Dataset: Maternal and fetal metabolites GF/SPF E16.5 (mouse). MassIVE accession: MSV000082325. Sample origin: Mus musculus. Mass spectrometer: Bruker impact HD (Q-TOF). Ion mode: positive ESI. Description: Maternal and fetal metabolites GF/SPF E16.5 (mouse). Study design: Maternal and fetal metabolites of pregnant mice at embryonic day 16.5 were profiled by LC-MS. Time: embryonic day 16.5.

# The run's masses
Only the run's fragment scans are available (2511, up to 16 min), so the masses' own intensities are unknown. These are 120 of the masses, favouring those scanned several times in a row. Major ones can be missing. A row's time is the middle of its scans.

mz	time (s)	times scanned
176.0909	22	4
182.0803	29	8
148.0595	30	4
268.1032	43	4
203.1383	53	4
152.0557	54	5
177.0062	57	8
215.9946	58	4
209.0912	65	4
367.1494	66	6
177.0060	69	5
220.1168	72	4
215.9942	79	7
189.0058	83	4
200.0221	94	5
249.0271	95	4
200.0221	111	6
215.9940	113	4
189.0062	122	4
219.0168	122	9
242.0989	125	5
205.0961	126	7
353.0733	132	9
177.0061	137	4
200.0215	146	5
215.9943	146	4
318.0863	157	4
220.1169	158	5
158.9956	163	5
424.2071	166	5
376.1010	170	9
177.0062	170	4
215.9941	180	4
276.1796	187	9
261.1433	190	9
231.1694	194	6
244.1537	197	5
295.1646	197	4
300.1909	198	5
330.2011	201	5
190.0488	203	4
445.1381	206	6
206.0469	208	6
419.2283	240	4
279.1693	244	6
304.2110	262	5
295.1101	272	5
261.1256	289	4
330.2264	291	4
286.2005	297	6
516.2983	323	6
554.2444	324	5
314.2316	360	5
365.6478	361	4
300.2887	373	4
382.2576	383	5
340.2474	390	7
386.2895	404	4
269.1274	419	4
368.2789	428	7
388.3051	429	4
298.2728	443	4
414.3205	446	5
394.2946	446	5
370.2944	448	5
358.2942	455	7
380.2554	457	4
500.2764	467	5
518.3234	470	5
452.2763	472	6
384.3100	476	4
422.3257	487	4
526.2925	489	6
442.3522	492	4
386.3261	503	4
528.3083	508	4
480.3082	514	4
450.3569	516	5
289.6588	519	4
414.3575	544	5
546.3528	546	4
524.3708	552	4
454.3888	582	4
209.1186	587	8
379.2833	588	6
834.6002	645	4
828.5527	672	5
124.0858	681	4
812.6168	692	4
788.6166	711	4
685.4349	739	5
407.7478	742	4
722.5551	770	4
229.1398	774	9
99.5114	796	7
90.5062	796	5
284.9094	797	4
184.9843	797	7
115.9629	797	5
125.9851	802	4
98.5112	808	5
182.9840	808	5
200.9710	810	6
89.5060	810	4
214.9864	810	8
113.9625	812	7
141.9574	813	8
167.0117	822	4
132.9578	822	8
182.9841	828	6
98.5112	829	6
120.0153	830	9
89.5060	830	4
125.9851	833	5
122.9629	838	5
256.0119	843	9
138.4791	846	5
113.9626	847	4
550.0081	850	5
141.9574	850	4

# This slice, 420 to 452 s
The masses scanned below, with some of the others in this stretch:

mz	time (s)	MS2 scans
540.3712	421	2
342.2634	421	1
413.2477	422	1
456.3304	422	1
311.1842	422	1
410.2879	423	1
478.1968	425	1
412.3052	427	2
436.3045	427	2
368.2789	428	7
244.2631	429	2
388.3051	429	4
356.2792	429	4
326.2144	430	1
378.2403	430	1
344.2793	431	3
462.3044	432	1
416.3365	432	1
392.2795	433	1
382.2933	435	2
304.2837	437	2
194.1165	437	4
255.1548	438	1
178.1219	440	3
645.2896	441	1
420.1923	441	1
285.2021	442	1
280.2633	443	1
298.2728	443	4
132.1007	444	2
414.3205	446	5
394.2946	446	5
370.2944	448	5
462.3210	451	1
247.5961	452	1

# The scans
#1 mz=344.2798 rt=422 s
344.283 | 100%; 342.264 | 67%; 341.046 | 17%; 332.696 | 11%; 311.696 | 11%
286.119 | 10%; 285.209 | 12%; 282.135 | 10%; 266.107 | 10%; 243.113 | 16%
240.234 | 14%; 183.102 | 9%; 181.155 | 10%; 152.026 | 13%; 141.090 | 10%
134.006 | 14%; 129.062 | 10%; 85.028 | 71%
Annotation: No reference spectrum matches. Formula candidates: C19H38NO4+ 0.25. Small ions: 85.028 C4H5O2+.

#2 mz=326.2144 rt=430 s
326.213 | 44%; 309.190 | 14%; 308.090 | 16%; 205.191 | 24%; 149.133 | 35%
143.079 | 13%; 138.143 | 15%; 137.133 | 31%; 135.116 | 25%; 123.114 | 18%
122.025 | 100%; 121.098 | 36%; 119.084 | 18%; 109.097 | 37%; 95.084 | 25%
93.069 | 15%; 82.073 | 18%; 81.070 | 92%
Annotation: Ion formula C18H32NO2S+; adduct and structure open. (p = 0.98). Likely class: Prenol lipids.
Peak assignments:
- 81.070 C6H9+
- 93.069 C7H9+
- 95.084 C7H11+
- 119.084 C9H11+
- 122.025 C3H8NO2S+
- 135.116 C10H15+ (loss of C8H17NO2S)
- 137.133 C10H17+ (loss of C8H15NO2S)
- 149.133 C11H17+ (loss of C7H15NO2S)
- 326.213 C18H32NO2S+ precursor
Chance of each structure for C18H31NO2S [M+H]+:
- 0.38 S-farnesylcysteine, CC(C)=CCCC(C)=CCCC(C)=CCSCC(N)C(=O)O
- 0.05 CC(C)=CCCC(C)=CCCC(C)=CCNC(CS)C(=O)O
- 0.05 CC(C)=CCCC(C)=CCCC(C)=CCSCCC(=O)NO
- 0.52 something else

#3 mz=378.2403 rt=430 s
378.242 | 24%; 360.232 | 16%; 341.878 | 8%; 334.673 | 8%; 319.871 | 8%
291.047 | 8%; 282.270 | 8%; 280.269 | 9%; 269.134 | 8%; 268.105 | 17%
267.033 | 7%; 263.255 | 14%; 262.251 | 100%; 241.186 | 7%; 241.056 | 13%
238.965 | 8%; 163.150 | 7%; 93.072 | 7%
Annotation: Tentative composition C18H37NO5P+.

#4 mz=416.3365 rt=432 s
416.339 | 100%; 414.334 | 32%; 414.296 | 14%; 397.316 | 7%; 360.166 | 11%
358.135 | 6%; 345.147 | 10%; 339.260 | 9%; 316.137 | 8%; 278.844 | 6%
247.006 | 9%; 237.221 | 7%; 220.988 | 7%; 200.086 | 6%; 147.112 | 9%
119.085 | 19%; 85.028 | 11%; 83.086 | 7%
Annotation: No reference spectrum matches. No confident formula. Small ions: 119.085 C9H11+, 85.028 C4H5O2+, 83.086 C6H11+.

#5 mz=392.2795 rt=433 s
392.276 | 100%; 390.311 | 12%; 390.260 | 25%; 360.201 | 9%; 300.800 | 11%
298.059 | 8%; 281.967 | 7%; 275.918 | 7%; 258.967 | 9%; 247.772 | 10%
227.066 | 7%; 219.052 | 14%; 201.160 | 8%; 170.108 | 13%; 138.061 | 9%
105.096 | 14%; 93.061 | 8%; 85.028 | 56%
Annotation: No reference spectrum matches. No confident formula.

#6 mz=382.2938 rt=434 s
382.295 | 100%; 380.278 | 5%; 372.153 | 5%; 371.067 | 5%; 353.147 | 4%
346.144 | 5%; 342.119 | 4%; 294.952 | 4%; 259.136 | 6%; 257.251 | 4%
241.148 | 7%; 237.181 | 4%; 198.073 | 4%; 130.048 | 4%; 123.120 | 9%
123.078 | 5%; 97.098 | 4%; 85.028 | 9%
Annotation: Tentative composition C22H40NO4+.

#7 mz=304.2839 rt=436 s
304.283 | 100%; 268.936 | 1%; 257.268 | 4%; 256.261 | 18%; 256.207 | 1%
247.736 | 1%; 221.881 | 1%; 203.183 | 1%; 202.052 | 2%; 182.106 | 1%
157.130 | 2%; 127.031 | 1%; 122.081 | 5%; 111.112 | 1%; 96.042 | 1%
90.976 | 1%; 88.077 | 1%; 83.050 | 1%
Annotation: Tentative composition C17H38NO3+. (p = 0.68).
Peak assignments:
- 83.050 C5H7O+
- 122.081 C4H12NO3+ (loss of C13H26)
- 256.261 C16H34NO+ (loss of CH4O2)
- 304.283 C17H38NO3+ precursor

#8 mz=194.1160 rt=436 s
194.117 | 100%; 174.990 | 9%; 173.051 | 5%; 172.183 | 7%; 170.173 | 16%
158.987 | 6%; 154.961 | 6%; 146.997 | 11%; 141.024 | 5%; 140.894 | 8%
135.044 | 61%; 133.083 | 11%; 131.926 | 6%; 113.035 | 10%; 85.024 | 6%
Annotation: Tentative composition C11H16NO2+. A better scan would help confirm this.

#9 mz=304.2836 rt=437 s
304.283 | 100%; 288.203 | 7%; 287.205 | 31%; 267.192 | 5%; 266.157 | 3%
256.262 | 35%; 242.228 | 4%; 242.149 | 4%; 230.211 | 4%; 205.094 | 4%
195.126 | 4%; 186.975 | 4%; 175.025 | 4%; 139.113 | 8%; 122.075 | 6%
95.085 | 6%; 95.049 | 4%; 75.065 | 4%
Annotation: Tentative composition C17H38NO3+.

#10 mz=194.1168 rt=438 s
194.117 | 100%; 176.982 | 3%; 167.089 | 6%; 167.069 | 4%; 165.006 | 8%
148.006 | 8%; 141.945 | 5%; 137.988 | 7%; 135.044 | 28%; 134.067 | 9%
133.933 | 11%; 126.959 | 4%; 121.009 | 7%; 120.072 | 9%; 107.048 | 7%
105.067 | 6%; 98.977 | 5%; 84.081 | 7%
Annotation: Likely formula C11H15NO2 ([M+H]+, ion C11H16NO2+).

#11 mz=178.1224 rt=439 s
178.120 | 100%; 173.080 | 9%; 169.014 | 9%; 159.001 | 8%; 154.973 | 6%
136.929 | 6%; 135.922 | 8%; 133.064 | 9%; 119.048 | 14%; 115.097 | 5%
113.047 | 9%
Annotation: Likely formula C11H15NO ([M+H]+, ion C11H16NO+).

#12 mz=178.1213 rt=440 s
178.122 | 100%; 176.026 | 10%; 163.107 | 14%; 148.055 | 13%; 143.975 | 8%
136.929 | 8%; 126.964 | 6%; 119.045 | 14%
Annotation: Tentative composition C11H16NO+. A better scan would help confirm this.

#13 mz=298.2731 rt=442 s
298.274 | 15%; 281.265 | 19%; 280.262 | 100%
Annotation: Likely formula C18H35NO2 ([M+H]+, ion C18H36NO2+). A better scan would help confirm this. (p = 0.72).
Peak assignments:
- 280.262 C18H34NO+ (loss of H2O)
- 298.274 C18H36NO2+ precursor

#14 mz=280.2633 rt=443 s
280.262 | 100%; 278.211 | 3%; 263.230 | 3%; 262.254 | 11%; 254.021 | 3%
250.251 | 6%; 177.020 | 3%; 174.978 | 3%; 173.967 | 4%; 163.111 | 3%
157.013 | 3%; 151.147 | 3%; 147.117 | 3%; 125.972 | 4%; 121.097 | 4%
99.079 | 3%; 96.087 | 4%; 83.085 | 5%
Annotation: Tentative composition C18H34NO+.

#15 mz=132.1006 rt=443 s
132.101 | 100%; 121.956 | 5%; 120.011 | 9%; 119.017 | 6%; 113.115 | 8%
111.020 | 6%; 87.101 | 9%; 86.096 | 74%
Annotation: [M+H]+ of C6H13NO2; a weak lead is Leucine, CC(C)CC(N)C(=O)O or something close to it. (p = 0.58). Likely class: Carboxylic acids and derivatives. A better scan would help confirm this.
Peak assignments:
- 86.096 C5H12N+ (loss of CH2O2)
- 132.101 C6H14NO2+ precursor

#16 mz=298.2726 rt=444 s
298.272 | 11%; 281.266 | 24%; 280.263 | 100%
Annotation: Likely formula C18H35NO2 ([M+H]+, ion C18H36NO2+). A better scan would help confirm this. (p = 0.72).
Peak assignments:
- 280.263 C18H34NO+ (loss of H2O)
- 298.272 C18H36NO2+ precursor

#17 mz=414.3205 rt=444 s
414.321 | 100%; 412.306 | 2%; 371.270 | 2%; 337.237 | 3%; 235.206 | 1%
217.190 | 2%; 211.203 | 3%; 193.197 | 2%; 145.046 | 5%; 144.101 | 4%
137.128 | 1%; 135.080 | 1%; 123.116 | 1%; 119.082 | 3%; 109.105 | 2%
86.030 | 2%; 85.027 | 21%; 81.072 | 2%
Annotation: Fragments are those of a acylcarnitine. Mass fits CAR 16:1;O, C23H43NO5, as [M+H]+.
Peak assignments:
- 85.027 C4H5O2+
- 123.116 C9H15+
- 135.080 C9H11O+
- 144.101 C7H14NO2+
- 211.203 C14H27O+
- 235.206 C16H27O+ (loss of C7H17NO4)
- 337.237 C20H33O4+
- 414.321 C23H44NO5+ precursor

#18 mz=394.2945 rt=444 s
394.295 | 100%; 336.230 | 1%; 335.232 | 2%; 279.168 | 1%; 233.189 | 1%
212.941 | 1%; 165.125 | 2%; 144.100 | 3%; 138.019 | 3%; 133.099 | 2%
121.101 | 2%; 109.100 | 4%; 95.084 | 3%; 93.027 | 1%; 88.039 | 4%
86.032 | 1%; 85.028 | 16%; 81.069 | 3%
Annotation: Tentative composition C23H40NO4+. (p = 0.90). Likely class: Fatty Acyls.
Peak assignments:
- 81.069 C6H9+
- 85.028 C4H5O2+
- 88.039 C3H6NO2+
- 95.084 C7H11+
- 109.100 C8H13+
- 121.101 C9H13+
- 144.100 C7H14NO2+
- 165.125 C11H17O+
- 233.189 C16H25O+ (loss of C7H15NO3)
- 394.295 C23H40NO4+ precursor

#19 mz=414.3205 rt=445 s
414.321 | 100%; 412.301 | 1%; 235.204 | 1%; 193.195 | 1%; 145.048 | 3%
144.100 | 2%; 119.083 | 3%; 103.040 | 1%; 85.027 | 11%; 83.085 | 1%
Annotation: [M+H]+ of CAR 16:1;O, C23H43NO5 (rule-based lipid annotation). Only the carbons, unsaturation and extra oxygens of the chain are known.
Peak assignments:
- 83.085 C6H11+
- 85.027 C4H5O2+
- 103.040 C4H7O3+
- 144.100 C7H14NO2+
- 145.048 C6H9O4+
- 193.195 C14H25+
- 235.204 C16H27O+ (loss of C7H17NO4)
- 414.321 C23H44NO5+ precursor

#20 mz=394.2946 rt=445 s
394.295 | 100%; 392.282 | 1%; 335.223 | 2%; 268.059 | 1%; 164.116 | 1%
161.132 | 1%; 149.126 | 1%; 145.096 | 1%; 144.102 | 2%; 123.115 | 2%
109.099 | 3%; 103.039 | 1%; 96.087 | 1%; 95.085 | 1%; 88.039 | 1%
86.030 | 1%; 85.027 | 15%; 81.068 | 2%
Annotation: Lipid: CAR 16:3 (C23H39NO4, [M+H]+). Double-bond position and branching are not determined.
Peak assignments:
- 81.068 C6H9+
- 85.027 C4H5O2+
- 88.039 C3H6NO2+
- 95.085 C7H11+
- 103.039 C4H7O3+
- 123.115 C9H15+
- 144.102 C7H14NO2+
- 161.132 C12H17+
- 394.295 C23H40NO4+ precursor

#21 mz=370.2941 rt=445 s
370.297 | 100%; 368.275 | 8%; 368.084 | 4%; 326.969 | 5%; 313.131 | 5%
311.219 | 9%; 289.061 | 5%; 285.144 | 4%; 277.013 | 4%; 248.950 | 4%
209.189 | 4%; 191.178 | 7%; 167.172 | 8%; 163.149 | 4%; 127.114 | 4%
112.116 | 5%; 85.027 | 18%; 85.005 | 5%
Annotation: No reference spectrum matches. Formula candidates: C21H40NO4+ 0.37. Neutral losses: C3H9N to 311.219. Small ions: 163.149 C12H19+.

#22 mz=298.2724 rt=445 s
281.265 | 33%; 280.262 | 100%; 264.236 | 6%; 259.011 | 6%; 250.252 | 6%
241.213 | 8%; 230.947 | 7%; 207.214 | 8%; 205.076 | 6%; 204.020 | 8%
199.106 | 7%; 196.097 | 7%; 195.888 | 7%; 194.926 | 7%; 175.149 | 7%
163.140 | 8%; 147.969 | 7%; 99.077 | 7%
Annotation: Likely formula C18H35NO2 ([M+H]+, ion C18H36NO2+). (p = 0.77).
Peak assignments:
- 241.213 C15H29O2+ (loss of C3H7N)
- 250.252 C17H32N+ (loss of CH4O2)
- 280.262 C18H34NO+ (loss of H2O)

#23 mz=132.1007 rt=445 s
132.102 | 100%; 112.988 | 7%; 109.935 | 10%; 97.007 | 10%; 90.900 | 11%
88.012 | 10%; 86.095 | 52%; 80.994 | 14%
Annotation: Likely formula C6H13NO2 ([M+H]+, ion C6H14NO2+).

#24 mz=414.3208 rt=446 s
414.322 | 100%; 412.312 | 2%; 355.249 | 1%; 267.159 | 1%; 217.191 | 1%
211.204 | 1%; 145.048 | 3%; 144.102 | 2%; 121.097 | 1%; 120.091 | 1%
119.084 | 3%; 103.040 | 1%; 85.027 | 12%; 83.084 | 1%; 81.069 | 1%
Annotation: acylcarnitine; CAR 16:1;O; C23H43NO5; [M+H]+. The places of the oxygens and of any double bond are not determined.
Peak assignments:
- 81.069 C6H9+
- 83.084 C6H11+
- 85.027 C4H5O2+
- 119.084 C9H11+
- 144.102 C7H14NO2+
- 145.048 C6H9O4+
- 211.204 C14H27O+
- 355.249 C20H35O5+ (loss of C3H9N)
- 414.322 C23H44NO5+ precursor

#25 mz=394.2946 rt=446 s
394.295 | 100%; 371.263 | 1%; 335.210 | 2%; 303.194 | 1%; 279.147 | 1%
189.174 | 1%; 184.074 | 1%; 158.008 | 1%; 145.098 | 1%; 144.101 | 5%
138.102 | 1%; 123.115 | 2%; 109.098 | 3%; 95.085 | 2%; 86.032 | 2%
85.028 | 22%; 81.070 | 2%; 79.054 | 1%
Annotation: Ion formula C23H40NO4+; adduct and structure open. (p = 0.97). Likely class: Fatty Acyls.
Peak assignments:
- 79.054 C6H7+
- 81.070 C6H9+
- 85.028 C4H5O2+
- 95.085 C7H11+
- 123.115 C9H15+
- 144.101 C7H14NO2+
- 394.295 C23H40NO4+ precursor

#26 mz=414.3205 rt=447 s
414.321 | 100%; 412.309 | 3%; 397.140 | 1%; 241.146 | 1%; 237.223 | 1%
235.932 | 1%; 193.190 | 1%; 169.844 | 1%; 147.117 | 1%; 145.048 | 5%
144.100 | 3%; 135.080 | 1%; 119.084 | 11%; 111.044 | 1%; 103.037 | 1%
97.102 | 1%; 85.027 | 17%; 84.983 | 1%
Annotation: Fragments are those of a acylcarnitine. Mass fits CAR 16:1;O, C23H43NO5, as [M+H]+.
Peak assignments:
- 85.027 C4H5O2+
- 97.102 C7H13+
- 103.037 C4H7O3+
- 111.044 C6H7O2+
- 119.084 C9H11+
- 135.080 C9H11O+
- 144.100 C7H14NO2+
- 145.048 C6H9O4+
- 147.117 C11H15+
- 414.321 C23H44NO5+ precursor

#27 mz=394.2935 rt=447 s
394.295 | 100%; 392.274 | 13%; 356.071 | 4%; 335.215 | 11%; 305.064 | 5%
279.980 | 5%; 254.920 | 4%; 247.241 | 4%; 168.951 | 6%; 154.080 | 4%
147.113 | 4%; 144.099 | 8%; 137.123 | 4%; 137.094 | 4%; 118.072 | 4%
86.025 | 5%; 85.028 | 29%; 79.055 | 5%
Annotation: Tentative composition C23H40NO4+.

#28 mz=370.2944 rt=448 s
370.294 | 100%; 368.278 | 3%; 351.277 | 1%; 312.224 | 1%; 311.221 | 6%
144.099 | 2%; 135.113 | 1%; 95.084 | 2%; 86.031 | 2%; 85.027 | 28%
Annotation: A weak lead: CAR 14:1, C21H40NO4, [M]+. (p = 0.57).
Peak assignments:
- 85.027 C4H5O2+
- 95.084 C7H11+
- 311.221 C18H31O4+ (loss of C3H9N)
- 370.294 C21H40NO4+ precursor

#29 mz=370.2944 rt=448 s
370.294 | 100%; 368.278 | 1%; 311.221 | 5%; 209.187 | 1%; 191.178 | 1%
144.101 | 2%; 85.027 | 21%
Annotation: CAR 14:1, C21H39NO4, [M+H]+; acylcarnitine by its class-specific fragments. The chain is known only by its carbons and double bonds.
Peak assignments:
- 85.027 C4H5O2+
- 144.101 C7H14NO2+
- 191.178 C14H23+ (loss of C7H17NO4)
- 209.187 C14H25O+ (loss of C7H15NO3)
- 311.221 C18H31O4+ (loss of C3H9N)
- 370.294 C21H40NO4+ precursor

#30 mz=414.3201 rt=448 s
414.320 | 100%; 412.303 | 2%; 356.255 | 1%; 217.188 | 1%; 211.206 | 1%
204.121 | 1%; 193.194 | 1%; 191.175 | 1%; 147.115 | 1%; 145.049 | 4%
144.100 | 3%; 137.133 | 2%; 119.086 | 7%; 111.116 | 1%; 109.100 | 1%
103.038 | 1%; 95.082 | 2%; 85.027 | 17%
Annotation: Lipid: CAR 16:1;O (C23H43NO5, [M+H]+).
Peak assignments:
- 85.027 C4H5O2+
- 103.038 C4H7O3+
- 109.100 C8H13+
- 111.116 C8H15+
- 119.086 C9H11+
- 144.100 C7H14NO2+
- 145.049 C6H9O4+
- 147.115 C11H15+
- 193.194 C14H25+
- 204.121 C9H18NO4+
- 211.206 C14H27O+
- 414.320 C23H44NO5+ precursor

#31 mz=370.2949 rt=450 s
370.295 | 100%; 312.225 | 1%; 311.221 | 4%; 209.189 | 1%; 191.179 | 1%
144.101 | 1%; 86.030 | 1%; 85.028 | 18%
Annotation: acylcarnitine; CAR 14:1; C21H39NO4; [M+H]+. Double-bond position and branching are not determined.
Peak assignments:
- 85.028 C4H5O2+
- 144.101 C7H14NO2+
- 191.179 C14H23+ (loss of C7H17NO4)
- 209.189 C14H25O+ (loss of C7H15NO3)
- 311.221 C18H31O4+ (loss of C3H9N)
- 370.295 C21H40NO4+ precursor

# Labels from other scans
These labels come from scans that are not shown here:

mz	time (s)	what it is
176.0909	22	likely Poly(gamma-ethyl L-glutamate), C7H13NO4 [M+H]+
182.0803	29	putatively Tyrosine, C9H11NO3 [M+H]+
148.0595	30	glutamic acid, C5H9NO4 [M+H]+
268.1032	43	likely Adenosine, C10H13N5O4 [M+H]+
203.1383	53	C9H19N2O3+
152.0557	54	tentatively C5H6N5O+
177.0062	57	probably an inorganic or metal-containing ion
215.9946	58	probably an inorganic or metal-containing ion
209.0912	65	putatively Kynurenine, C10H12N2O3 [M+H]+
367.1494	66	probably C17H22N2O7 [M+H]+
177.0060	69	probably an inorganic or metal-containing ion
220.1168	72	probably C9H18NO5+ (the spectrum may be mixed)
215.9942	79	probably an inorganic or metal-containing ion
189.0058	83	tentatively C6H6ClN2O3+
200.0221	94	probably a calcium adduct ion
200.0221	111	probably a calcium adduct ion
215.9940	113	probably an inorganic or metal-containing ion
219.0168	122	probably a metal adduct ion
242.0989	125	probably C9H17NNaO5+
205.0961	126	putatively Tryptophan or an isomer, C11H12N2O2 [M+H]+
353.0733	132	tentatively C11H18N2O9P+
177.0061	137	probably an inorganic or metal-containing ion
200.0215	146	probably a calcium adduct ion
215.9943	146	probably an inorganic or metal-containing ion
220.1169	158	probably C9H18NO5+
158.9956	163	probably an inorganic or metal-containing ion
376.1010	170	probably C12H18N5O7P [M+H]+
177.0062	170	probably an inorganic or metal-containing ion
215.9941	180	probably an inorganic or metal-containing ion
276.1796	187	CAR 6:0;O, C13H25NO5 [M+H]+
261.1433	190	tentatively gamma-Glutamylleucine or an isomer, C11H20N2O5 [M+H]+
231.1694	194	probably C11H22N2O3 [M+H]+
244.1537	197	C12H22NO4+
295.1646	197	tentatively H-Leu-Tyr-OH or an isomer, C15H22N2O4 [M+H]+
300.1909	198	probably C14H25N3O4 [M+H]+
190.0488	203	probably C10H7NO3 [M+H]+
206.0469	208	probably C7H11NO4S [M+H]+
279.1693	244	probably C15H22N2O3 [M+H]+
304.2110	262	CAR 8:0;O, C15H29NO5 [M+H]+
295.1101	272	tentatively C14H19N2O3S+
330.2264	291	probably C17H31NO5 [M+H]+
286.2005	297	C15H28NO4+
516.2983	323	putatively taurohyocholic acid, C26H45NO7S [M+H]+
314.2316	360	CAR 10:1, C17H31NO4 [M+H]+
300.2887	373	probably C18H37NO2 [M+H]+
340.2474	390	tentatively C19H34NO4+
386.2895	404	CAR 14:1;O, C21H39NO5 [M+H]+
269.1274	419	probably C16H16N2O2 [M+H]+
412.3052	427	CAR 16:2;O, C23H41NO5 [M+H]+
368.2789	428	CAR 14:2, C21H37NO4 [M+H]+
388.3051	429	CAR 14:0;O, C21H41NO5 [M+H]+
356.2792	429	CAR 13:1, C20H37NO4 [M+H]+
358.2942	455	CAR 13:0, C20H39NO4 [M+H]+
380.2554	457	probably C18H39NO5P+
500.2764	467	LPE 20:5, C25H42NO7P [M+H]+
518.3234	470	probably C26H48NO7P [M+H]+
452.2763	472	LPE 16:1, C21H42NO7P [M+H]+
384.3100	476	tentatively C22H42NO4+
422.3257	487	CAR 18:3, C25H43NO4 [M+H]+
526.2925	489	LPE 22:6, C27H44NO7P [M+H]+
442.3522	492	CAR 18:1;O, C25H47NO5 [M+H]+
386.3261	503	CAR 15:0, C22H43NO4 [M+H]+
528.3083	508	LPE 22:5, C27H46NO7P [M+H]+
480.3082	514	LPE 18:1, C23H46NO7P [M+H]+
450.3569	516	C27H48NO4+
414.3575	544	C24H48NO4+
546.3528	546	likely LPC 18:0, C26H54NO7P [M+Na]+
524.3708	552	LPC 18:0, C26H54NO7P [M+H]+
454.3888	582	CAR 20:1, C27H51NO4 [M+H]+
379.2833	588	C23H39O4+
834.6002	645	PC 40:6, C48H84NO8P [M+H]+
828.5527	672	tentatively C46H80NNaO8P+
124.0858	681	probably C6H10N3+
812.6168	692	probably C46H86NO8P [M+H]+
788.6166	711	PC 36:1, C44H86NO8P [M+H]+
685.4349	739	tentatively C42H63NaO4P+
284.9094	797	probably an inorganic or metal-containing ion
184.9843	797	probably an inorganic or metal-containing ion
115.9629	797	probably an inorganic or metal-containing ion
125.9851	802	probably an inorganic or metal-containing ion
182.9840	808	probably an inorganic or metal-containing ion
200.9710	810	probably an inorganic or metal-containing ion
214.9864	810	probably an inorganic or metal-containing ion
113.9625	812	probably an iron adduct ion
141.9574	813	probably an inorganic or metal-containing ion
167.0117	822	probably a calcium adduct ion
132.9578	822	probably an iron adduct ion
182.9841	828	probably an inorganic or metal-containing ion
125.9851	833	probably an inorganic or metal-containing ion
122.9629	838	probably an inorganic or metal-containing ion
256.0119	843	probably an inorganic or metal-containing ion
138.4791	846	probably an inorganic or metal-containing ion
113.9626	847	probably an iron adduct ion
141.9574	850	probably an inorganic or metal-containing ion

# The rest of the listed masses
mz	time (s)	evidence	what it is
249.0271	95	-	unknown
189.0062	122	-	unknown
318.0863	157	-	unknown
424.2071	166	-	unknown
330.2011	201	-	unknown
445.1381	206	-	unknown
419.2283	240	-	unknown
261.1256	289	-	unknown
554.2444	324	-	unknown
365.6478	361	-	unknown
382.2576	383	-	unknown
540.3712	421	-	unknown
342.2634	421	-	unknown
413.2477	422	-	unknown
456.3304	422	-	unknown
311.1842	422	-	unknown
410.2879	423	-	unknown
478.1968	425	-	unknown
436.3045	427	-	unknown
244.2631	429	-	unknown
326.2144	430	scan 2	C18H32NO2S+
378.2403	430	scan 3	tentatively C18H37NO5P+
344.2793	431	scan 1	unknown
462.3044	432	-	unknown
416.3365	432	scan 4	unknown
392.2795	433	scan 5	unknown
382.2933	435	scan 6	tentatively C22H40NO4+
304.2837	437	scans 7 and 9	tentatively C17H38NO3+
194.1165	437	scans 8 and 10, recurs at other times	probably C11H15NO2 [M+H]+ (perhaps background, or a peak's tail)
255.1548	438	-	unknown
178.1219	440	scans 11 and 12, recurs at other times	probably C11H15NO [M+H]+ (perhaps background, or a peak's tail)
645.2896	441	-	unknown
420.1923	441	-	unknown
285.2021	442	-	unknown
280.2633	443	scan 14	tentatively C18H34NO+
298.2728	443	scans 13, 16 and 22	probably C18H35NO2 [M+H]+
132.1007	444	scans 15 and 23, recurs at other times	tentatively Leucine or an isomer, C6H13NO2 [M+H]+ (perhaps background, or a peak's tail)
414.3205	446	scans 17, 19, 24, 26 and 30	CAR 16:1;O, C23H43NO5 [M+H]+
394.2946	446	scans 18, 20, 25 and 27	CAR 16:3, C23H39NO4 [M+H]+
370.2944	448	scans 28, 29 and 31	CAR 14:1, C21H39NO4 [M+H]+
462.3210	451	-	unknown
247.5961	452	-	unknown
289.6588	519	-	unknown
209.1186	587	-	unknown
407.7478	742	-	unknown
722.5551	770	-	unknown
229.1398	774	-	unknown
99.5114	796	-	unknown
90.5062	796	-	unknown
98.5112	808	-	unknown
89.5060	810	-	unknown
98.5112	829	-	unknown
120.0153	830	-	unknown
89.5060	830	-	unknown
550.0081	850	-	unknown